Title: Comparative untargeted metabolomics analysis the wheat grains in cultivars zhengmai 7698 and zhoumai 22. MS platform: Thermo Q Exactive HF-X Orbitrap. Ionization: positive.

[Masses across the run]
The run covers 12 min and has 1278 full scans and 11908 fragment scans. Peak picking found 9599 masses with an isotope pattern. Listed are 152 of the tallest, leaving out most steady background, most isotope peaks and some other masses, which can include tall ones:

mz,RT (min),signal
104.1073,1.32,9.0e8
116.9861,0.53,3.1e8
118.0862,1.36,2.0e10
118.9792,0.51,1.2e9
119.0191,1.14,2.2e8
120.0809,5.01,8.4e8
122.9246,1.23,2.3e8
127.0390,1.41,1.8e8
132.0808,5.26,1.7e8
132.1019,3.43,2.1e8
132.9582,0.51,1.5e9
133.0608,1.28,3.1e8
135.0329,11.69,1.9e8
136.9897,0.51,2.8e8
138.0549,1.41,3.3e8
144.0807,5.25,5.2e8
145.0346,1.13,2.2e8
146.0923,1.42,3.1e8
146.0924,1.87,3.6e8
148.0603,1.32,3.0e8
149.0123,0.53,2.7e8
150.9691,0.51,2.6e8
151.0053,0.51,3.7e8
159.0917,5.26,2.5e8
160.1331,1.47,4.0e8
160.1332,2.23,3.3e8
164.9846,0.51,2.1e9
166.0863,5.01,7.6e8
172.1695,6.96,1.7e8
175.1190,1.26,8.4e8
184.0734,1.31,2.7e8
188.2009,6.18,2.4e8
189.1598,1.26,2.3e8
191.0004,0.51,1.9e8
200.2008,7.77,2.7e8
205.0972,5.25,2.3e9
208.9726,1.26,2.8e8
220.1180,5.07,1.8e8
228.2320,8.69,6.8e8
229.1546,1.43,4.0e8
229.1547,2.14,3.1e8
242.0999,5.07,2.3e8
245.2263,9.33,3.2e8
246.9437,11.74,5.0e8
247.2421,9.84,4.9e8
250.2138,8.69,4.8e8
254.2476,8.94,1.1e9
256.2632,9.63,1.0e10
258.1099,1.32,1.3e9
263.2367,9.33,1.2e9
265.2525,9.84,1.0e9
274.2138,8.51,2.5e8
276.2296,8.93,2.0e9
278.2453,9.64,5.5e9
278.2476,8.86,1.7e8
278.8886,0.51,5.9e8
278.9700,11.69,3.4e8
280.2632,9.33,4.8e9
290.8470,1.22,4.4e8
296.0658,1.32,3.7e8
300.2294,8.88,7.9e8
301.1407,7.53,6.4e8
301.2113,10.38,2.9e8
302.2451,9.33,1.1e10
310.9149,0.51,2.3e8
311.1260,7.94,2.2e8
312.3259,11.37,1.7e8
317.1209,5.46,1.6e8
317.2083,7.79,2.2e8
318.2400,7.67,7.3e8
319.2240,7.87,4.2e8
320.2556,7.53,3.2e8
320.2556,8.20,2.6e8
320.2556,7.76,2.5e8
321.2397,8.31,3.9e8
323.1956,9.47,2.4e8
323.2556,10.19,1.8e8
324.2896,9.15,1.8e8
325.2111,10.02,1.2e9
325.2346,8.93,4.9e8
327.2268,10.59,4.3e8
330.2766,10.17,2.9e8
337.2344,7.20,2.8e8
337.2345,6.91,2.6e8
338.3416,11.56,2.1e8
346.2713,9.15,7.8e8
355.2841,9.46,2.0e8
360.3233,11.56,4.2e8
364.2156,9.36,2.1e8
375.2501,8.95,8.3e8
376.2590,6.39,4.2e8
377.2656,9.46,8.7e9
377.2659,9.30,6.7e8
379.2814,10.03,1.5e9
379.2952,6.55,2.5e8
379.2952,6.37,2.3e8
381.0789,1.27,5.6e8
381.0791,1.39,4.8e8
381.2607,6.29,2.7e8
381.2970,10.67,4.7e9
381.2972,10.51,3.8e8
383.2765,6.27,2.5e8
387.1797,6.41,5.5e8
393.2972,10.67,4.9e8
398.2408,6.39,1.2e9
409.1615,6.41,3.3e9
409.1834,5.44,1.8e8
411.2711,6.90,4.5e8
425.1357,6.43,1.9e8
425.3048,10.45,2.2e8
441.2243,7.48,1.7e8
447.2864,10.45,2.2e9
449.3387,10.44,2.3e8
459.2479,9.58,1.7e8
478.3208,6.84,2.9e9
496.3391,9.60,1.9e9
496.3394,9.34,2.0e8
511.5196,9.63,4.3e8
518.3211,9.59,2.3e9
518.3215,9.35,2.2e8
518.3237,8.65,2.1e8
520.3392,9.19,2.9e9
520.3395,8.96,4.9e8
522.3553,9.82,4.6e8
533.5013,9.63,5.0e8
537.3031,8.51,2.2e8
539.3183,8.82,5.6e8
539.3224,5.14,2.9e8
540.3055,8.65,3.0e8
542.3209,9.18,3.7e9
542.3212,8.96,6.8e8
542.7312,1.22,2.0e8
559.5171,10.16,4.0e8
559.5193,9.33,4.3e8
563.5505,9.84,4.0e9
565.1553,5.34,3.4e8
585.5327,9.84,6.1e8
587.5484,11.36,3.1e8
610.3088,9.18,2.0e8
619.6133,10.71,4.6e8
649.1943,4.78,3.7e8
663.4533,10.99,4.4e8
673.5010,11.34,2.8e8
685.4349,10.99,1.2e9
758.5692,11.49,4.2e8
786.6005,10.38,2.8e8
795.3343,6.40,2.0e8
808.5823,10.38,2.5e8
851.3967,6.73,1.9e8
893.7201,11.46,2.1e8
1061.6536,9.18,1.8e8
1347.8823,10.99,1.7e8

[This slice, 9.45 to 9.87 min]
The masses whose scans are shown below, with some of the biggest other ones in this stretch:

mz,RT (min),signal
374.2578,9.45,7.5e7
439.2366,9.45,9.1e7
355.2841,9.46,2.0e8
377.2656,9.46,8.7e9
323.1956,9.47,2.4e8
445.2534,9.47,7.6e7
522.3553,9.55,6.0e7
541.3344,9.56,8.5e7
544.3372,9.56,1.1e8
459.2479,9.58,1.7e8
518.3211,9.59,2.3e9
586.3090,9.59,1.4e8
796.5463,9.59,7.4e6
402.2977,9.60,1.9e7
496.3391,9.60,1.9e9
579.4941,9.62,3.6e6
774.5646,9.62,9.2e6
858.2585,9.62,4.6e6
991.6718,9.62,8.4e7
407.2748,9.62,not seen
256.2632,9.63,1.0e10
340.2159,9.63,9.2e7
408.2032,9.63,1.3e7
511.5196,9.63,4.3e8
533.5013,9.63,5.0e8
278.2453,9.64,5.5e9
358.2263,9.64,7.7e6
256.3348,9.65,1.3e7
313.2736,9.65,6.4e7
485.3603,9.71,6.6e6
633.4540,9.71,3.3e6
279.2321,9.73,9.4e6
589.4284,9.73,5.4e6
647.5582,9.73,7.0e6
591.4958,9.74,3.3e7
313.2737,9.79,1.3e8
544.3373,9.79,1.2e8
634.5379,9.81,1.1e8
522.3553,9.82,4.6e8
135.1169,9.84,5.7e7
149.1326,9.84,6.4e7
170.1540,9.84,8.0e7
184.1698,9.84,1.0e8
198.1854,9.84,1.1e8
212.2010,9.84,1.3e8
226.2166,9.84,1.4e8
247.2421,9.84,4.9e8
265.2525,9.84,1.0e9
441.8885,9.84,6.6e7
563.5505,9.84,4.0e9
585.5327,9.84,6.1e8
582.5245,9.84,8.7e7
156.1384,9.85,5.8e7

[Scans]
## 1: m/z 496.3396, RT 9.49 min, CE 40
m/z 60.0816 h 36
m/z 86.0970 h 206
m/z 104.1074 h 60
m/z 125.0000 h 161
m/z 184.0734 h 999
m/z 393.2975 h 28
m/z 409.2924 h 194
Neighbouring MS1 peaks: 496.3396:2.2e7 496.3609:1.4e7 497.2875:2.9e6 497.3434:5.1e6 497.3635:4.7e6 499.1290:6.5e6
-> Lipid: LPC 16:0 (C24H50NO7P, [M+H]+).
Assigned peaks: 86.0970: C5H12N+; 104.1074: C5H14NO+; 125.0000: C2H6O4P+; 184.0734: C5H15NO4P+

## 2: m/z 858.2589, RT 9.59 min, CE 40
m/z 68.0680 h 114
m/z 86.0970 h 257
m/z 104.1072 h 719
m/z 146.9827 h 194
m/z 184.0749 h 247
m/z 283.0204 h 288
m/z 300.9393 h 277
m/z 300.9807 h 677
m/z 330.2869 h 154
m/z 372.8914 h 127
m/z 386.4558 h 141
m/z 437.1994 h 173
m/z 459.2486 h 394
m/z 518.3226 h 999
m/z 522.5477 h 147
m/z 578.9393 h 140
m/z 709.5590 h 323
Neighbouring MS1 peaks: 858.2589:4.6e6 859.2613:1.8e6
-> By mass alone: 104.1072 C5H14NO+, 86.0970 C5H12N+. Commonly read as 104.1072 (choline), though other structures fit.

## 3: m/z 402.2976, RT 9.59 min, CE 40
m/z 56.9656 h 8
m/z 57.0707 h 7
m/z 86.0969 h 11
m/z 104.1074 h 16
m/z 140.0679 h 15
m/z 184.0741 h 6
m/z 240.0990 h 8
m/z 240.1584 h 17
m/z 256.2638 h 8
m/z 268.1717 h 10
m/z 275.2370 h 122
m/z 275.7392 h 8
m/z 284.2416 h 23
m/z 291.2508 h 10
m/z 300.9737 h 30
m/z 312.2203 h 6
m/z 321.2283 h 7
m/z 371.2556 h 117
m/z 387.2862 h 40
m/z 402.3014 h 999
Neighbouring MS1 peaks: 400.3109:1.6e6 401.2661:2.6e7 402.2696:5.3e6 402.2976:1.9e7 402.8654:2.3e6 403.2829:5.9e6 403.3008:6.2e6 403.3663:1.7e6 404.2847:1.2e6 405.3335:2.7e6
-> Ion C23H41NNaO3+, likely [M+Na]+ of C23H41NO3; structure open. Class: Carboxylic acids and derivatives. This ion alone may not settle the call.
Assigned peaks: 57.0707: C4H9+; 86.0969: C5H12N+; 104.1074: C5H14NO+; 140.0679: C5H11NNaO2+; 240.1584: C11H23NNaO3+ (C12H18 lost); 256.2638: C16H34NO+ (C7H7NaO2 lost); 275.2370: C19H31O+ (C4H10NNaO2 lost); 371.2556: C22H36NaO3+ (CH5N lost); 402.3014: C23H41NNaO3+ precursor

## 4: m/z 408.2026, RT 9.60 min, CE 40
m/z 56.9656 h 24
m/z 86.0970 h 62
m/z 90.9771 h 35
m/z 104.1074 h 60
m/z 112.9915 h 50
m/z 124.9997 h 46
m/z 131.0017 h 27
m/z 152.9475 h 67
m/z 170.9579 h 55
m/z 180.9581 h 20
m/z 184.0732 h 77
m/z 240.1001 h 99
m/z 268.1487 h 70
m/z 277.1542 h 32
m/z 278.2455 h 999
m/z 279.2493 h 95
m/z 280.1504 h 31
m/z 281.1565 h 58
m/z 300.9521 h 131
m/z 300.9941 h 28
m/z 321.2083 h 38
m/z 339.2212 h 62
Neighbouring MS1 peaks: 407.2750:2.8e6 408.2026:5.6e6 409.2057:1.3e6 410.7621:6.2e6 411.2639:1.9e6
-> By mass alone: 104.1074 C5H14NO+, 86.0970 C5H12N+.

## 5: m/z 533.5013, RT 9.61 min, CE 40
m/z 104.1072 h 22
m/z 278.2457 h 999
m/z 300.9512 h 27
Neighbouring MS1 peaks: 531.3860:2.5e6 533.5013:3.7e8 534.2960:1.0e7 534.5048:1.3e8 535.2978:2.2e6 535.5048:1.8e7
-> Ion formula C32H66N2NaO2+; adduct and structure open. This ion alone may not settle the call.
Assigned peaks: 278.2457: C16H33NNaO+

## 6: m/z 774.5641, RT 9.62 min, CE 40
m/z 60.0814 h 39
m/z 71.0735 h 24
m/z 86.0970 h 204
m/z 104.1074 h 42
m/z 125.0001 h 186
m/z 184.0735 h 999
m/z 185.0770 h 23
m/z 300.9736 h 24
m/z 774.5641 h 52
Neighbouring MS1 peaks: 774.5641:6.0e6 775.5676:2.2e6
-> Ion formula C42H81NO9P+; adduct and structure open. Class: Glycerophospholipids.
Assigned peaks: 86.0970: C5H12N+; 104.1074: C5H14NO+; 125.0001: C2H6O4P+; 184.0735: C5H15NO4P+; 774.5641: C42H81NO9P+ precursor

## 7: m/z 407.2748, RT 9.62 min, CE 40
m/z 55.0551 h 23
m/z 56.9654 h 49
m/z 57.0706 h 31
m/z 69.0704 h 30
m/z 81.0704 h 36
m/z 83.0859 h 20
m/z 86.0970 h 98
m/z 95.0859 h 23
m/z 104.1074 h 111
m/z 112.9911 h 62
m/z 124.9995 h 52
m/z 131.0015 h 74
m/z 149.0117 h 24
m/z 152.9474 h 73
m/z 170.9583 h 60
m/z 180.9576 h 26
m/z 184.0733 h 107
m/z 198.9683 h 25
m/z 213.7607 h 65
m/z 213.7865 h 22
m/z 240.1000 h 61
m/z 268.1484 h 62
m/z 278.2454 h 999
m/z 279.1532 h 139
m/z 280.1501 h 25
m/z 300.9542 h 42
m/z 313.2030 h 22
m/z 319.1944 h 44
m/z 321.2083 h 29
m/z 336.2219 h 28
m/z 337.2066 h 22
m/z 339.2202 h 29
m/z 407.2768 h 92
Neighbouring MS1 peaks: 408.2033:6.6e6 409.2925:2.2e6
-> By mass alone: 104.1074 C5H14NO+, 86.0970 C5H12N+.

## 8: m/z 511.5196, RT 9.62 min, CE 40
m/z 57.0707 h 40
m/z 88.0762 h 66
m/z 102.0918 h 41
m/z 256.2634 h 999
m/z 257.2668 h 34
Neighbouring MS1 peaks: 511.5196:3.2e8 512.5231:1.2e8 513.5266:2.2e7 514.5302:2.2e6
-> Ion formula C32H67N2O2+; adduct and structure open.
Assigned peaks: 88.0762: C4H10NO+; 102.0918: C5H12NO+; 256.2634: C16H34NO+

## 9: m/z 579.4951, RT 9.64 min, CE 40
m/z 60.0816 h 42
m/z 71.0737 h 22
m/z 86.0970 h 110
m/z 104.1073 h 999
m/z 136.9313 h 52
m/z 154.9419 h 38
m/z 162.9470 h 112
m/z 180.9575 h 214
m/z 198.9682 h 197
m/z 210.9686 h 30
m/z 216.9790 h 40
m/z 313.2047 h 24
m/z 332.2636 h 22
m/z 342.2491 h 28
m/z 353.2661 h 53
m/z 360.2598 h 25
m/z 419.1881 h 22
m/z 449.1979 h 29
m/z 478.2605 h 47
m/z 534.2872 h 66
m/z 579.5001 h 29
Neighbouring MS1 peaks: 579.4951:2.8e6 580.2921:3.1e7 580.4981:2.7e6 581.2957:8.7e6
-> By mass alone: 104.1073 C5H14NO+, 86.0970 C5H12N+. Commonly read as 104.1073 (choline), though other structures fit.

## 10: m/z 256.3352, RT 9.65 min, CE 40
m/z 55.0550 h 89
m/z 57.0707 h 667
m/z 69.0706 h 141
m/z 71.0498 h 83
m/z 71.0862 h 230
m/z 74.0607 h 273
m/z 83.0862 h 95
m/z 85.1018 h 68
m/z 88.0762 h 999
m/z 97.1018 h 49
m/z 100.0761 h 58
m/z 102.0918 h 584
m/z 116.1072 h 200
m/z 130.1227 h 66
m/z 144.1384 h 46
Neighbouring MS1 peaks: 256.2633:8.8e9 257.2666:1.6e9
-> Unknown. The spectrum may be mixed.

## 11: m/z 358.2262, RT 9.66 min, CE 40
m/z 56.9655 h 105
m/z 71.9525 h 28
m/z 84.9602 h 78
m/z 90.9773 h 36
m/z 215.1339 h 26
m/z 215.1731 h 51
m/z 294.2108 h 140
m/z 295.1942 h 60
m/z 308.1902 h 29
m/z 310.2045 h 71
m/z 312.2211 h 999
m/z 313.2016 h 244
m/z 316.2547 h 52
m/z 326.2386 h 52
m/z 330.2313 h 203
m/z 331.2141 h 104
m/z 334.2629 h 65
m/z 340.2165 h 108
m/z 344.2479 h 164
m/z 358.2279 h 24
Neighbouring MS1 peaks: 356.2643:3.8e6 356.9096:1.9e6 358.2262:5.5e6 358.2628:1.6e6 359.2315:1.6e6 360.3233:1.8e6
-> Mass differences fit H2O to 340.2165, CO to 330.2313, CH2O2 to 312.2211, CH2O2 + H2O to 294.2108.

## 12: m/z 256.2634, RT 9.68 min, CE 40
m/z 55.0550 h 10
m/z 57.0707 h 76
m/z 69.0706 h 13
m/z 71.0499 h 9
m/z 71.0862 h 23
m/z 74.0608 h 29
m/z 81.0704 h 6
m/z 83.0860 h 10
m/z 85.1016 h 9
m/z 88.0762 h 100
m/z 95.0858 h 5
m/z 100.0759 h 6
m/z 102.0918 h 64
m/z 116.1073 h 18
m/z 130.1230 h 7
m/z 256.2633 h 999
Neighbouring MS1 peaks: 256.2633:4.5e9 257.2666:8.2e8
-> [M+H]+ of Palmitamide (C16H33NO); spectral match. CCCCCCCCCCCCCCCC(N)=O In shorthand, FA 16:0 amide. Chain, branch and double-bond positions are not determined.
Assigned peaks: 55.0550: C4H7+; 57.0707: C4H9+ (C12H25NO lost); 69.0706: C5H9+ (C11H25NO lost); 71.0499: C4H7O+ (C12H27N lost); 71.0862: C5H11+ (C11H23NO lost); 74.0608: C3H8NO+ (C13H26 lost); 81.0704: C6H9+; 83.0860: C6H11+ (C10H23NO lost); 85.1016: C6H13+ (C10H21NO lost); 88.0762: C4H10NO+ (C12H24 lost); 95.0858: C7H11+; 100.0759: C5H10NO+ (C11H24 lost); 102.0918: C5H12NO+ (C11H22 lost); 116.1073: C6H14NO+ (C10H20 lost); 130.1230: C7H16NO+ (C9H18 lost); 256.2633: C16H34NO+ precursor

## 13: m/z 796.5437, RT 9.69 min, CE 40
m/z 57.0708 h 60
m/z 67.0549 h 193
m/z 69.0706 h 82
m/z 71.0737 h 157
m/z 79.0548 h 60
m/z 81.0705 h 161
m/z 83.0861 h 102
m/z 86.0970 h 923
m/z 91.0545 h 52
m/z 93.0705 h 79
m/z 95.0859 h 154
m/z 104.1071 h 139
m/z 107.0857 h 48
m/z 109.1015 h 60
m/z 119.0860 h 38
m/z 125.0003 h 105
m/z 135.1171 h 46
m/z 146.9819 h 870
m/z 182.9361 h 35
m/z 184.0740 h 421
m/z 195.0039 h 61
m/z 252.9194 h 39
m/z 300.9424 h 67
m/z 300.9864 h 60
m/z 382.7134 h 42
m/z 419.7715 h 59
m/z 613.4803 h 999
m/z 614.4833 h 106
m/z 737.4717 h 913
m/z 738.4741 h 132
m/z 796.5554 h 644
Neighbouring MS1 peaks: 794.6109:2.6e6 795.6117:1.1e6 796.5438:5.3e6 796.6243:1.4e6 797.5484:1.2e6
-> Probably PC 34:2;O, C42H80NO9P, as [M+Na]+.
Assigned peaks: 57.0708: C4H9+; 67.0549: C5H7+; 69.0706: C5H9+; 79.0548: C6H7+; 81.0705: C6H9+; 83.0861: C6H11+; 86.0970: C5H12N+; 91.0545: C7H7+; 93.0705: C7H9+; 95.0859: C7H11+; 104.1071: C5H14NO+; 107.0857: C8H11+; 109.1015: C8H13+; 135.1171: C10H15+; 146.9819: C2H5NaO4P+; 195.0039: C3H9NaO6P+; 796.5554: C42H80NNaO9P+ precursor

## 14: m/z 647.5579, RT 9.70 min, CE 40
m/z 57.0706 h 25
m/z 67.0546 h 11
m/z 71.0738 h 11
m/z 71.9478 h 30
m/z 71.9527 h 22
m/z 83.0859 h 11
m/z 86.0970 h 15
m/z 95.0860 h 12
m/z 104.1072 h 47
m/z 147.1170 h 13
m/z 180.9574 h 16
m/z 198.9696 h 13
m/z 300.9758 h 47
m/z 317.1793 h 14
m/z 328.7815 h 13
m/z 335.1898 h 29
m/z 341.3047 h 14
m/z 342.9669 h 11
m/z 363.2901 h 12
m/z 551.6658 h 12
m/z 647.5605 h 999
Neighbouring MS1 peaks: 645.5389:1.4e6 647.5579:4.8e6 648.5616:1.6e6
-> By mass alone: 147.1170 C11H15+, 104.1072 C5H14NO+, 95.0860 C7H11+, 86.0970 C5H12N+, 83.0859 C6H11+, 67.0546 C5H7+, 57.0706 C4H9+. Commonly read as 104.1072 (choline), 86.0970 (leucine or isoleucine immonium), though other structures fit.

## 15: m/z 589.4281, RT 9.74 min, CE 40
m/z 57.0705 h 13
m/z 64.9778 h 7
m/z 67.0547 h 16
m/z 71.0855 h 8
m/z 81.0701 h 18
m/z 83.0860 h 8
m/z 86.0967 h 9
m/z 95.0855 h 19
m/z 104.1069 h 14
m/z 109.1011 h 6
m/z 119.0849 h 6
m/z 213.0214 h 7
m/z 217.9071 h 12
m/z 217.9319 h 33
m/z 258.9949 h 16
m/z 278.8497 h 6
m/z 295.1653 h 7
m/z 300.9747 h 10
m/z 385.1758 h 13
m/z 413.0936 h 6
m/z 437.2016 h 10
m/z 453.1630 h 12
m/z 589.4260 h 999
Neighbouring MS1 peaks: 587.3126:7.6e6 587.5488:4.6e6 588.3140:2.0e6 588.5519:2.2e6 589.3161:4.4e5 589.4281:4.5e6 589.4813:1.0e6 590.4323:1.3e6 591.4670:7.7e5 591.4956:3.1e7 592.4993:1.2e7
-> By mass alone: 109.1011 C8H13+, 104.1069 C5H14NO+, 95.0855 C7H11+, 86.0967 C5H12N+, 83.0860 C6H11+, 81.0701 C6H9+, 71.0855 C5H11+, 67.0547 C5H7+, 57.0705 C4H9+. Commonly read as 104.1069 (choline), 86.0967 (leucine or isoleucine immonium), though other structures fit.

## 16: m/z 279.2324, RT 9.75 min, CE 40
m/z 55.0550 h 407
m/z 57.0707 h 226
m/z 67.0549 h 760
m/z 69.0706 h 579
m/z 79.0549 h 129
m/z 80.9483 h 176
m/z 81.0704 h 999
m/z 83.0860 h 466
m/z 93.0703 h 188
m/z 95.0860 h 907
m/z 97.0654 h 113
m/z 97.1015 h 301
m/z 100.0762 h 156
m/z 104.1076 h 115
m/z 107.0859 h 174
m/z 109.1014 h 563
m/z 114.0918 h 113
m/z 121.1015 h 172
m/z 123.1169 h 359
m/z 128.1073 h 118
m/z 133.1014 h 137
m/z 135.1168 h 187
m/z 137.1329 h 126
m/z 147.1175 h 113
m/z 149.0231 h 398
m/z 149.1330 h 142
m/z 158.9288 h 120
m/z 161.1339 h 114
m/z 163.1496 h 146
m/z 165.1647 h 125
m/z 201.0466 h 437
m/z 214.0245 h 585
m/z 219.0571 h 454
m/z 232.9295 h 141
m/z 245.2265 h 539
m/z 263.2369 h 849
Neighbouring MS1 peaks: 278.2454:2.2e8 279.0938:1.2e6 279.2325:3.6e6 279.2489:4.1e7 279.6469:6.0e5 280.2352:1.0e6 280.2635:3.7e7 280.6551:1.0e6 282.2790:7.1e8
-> Ion formula C18H31O2+; adduct and structure open.
Assigned peaks: 55.0550: C4H7+; 57.0707: C4H9+; 67.0549: C5H7+; 69.0706: C5H9+; 79.0549: C6H7+; 81.0704: C6H9+ (C12H22O2 lost); 83.0860: C6H11+ (C12H20O2 lost); 93.0703: C7H9+ (C11H22O2 lost); 95.0860: C7H11+ (C11H20O2 lost); 97.0654: C6H9O+ (C12H22O lost); 97.1015: C7H13+ (C11H18O2 lost); 107.0859: C8H11+ (C10H20O2 lost); 109.1014: C8H13+ (C10H18O2 lost); 121.1015: C9H13+ (C9H18O2 lost); 123.1169: C9H15+ (C9H16O2 lost); 133.1014: C10H13+ (C8H18O2 lost); 135.1168: C10H15+ (C8H16O2 lost); 137.1329: C10H17+ (C8H14O2 lost); 147.1175: C11H15+ (C7H16O2 lost); 149.1330: C11H17+ (C7H14O2 lost); 161.1339: C12H17+ (C6H14O2 lost); 165.1647: C12H21+ (C6H10O2 lost)

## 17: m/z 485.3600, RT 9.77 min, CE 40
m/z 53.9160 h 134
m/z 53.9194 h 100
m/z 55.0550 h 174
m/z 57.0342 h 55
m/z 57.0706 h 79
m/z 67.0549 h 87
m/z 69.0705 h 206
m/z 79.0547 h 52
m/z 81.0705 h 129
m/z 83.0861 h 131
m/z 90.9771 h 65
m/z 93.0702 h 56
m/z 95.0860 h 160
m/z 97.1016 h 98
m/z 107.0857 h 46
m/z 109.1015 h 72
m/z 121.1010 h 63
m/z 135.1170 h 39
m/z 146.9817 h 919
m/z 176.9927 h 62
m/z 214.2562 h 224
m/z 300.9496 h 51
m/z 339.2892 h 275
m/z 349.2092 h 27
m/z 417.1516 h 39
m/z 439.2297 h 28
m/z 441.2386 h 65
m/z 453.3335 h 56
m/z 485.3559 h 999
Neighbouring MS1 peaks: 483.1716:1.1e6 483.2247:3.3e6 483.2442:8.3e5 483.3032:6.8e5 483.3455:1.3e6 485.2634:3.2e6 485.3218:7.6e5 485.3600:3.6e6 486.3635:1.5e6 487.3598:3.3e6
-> By mass alone: 121.1010 C9H13+, 109.1015 C8H13+, 107.0857 C8H11+, 97.1016 C7H13+, 95.0860 C7H11+, 93.0702 C7H9+, 83.0861 C6H11+, 81.0705 C6H9+, 79.0547 C6H7+, 69.0705 C5H9+, 67.0549 C5H7+, 57.0706 C4H9+, 57.0342 C3H5O+. The spectrum may be mixed.

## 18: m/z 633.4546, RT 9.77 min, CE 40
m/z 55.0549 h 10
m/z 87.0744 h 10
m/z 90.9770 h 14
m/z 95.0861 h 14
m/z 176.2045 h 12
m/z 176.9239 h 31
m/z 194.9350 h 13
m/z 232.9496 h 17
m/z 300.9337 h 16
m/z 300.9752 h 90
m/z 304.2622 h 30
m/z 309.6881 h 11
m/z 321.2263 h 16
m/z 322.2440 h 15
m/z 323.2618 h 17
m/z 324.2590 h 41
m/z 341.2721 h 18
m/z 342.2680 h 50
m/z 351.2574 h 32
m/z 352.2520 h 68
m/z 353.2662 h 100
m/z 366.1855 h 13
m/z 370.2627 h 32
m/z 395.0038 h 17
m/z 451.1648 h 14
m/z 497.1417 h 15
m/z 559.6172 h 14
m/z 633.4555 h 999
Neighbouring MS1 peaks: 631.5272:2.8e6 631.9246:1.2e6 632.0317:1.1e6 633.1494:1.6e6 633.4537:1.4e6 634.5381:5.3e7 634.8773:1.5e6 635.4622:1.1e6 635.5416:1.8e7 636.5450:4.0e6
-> By mass alone: 95.0861 C7H11+, 55.0549 C4H7+. The spectrum may be mixed.

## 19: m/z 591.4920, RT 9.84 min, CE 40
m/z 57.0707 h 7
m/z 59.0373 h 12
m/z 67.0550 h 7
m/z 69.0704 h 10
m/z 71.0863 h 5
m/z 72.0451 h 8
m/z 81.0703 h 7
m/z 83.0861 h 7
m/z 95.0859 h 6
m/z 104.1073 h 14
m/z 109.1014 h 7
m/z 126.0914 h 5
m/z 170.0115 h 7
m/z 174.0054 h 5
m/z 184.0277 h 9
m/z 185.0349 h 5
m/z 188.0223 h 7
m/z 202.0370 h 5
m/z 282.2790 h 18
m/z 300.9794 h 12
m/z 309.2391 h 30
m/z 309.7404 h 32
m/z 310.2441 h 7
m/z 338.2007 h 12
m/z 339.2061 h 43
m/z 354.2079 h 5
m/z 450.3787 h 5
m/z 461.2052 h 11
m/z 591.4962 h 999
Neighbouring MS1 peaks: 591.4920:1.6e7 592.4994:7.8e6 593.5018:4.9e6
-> By mass alone: 126.0914 C7H12NO+, 109.1014 C8H13+, 104.1073 C5H14NO+, 95.0859 C7H11+, 83.0861 C6H11+, 81.0703 C6H9+, 72.0451 C3H6NO+, 71.0863 C5H11+, 69.0704 C5H9+, 67.0550 C5H7+. Commonly read as 104.1073 (choline), though other structures fit.

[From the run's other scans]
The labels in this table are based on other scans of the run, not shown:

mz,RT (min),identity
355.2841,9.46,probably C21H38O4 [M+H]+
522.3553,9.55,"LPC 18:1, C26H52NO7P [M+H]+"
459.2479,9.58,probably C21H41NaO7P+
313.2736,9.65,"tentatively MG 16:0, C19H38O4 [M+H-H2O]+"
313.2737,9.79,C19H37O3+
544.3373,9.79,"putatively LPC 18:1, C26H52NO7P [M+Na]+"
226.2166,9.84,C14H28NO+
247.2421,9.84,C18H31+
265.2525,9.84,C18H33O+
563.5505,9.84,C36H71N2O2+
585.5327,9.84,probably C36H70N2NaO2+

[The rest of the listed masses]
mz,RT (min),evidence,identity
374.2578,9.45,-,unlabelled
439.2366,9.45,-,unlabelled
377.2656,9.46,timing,probably [M+Na]+ of the molecule that gives 355.2841 (C21H38O4)
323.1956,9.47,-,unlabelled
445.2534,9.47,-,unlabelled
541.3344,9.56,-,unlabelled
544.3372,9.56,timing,probably [M+Na]+ of the molecule that gives 522.3553 (LPC 18:1)
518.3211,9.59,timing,probably [M+Na]+ of the molecule that gives 496.3391 (LPC 16:0)
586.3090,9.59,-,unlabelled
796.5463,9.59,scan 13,"likely PC 34:2;O, C42H80NO9P [M+Na]+"
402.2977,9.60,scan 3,probably C23H41NO3 [M+Na]+
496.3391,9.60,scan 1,"LPC 16:0, C24H50NO7P [M+H]+"
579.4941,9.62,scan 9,unlabelled
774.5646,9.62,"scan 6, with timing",probably [M+H]+ of the molecule that gives 796.5463 (likely PC 34:2;O)
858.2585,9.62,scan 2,unlabelled
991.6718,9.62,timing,probably [2M+H]+ of the molecule that gives 496.3391 (LPC 16:0)
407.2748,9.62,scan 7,unlabelled
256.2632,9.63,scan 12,"putatively Palmitamide or an isomer, C16H33NO [M+H]+, usually a lab contaminant"
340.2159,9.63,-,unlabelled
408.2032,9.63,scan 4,unlabelled
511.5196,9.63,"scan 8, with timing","probably [2M+H]+ of the molecule that gives 256.2632 (putatively Palmitamide or an isomer), usually a lab contaminant"
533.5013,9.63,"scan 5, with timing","probably [2M+Na]+ of the molecule that gives 256.2632 (putatively Palmitamide or an isomer), usually a lab contaminant"
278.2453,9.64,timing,"probably [M+Na]+ of the molecule that gives 256.2632 (putatively Palmitamide or an isomer), usually a lab contaminant"
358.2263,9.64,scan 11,unlabelled
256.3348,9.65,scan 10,unlabelled
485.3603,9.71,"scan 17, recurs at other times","unlabelled (perhaps background, or a peak's tail)"
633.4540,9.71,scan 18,unlabelled
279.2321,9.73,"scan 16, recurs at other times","C18H31O2+ (perhaps background, or a peak's tail)"
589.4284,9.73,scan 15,unlabelled
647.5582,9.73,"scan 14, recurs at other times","unlabelled (perhaps background, or a peak's tail)"
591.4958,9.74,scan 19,unlabelled
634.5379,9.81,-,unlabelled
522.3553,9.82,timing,probably [M+H]+ of the molecule that gives 544.3373 (putatively LPC 18:1)
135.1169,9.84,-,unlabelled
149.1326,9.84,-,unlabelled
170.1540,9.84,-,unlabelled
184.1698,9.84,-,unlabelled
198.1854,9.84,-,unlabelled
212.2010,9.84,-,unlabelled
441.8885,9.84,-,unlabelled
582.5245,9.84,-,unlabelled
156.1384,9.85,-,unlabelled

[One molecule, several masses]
- At 9.46 min, 2 masses probably come from one molecule, C21H38O4: 355.2841 [M+H]+ and 377.2656 [M+Na]+.
- At 9.55 min, 2 masses probably come from one molecule, LPC 18:1 (C26H52NO7P): 522.3553 [M+H]+ and 544.3372 [M+Na]+.
- At 9.59 min, 2 masses probably come from one molecule, likely PC 34:2;O (C42H80NO9P): 796.5463 [M+Na]+ and 774.5646 [M+H]+.
- At 9.60 min, 3 masses probably come from one molecule, LPC 16:0 (C24H50NO7P): 496.3391 [M+H]+, 518.3211 [M+Na]+ and 991.6718 [2M+H]+.
- At 9.63 min, 4 masses probably come from one molecule, putatively Palmitamide or an isomer (C16H33NO), usually a lab contaminant: 256.2632 [M+H]+, 278.2453 [M+Na]+, 511.5196 [2M+H]+ and 533.5013 [2M+Na]+.
- At 9.79 min, 2 masses probably come from one molecule, putatively LPC 18:1 (C26H52NO7P): 544.3373 [M+Na]+ and 522.3553 [M+H]+.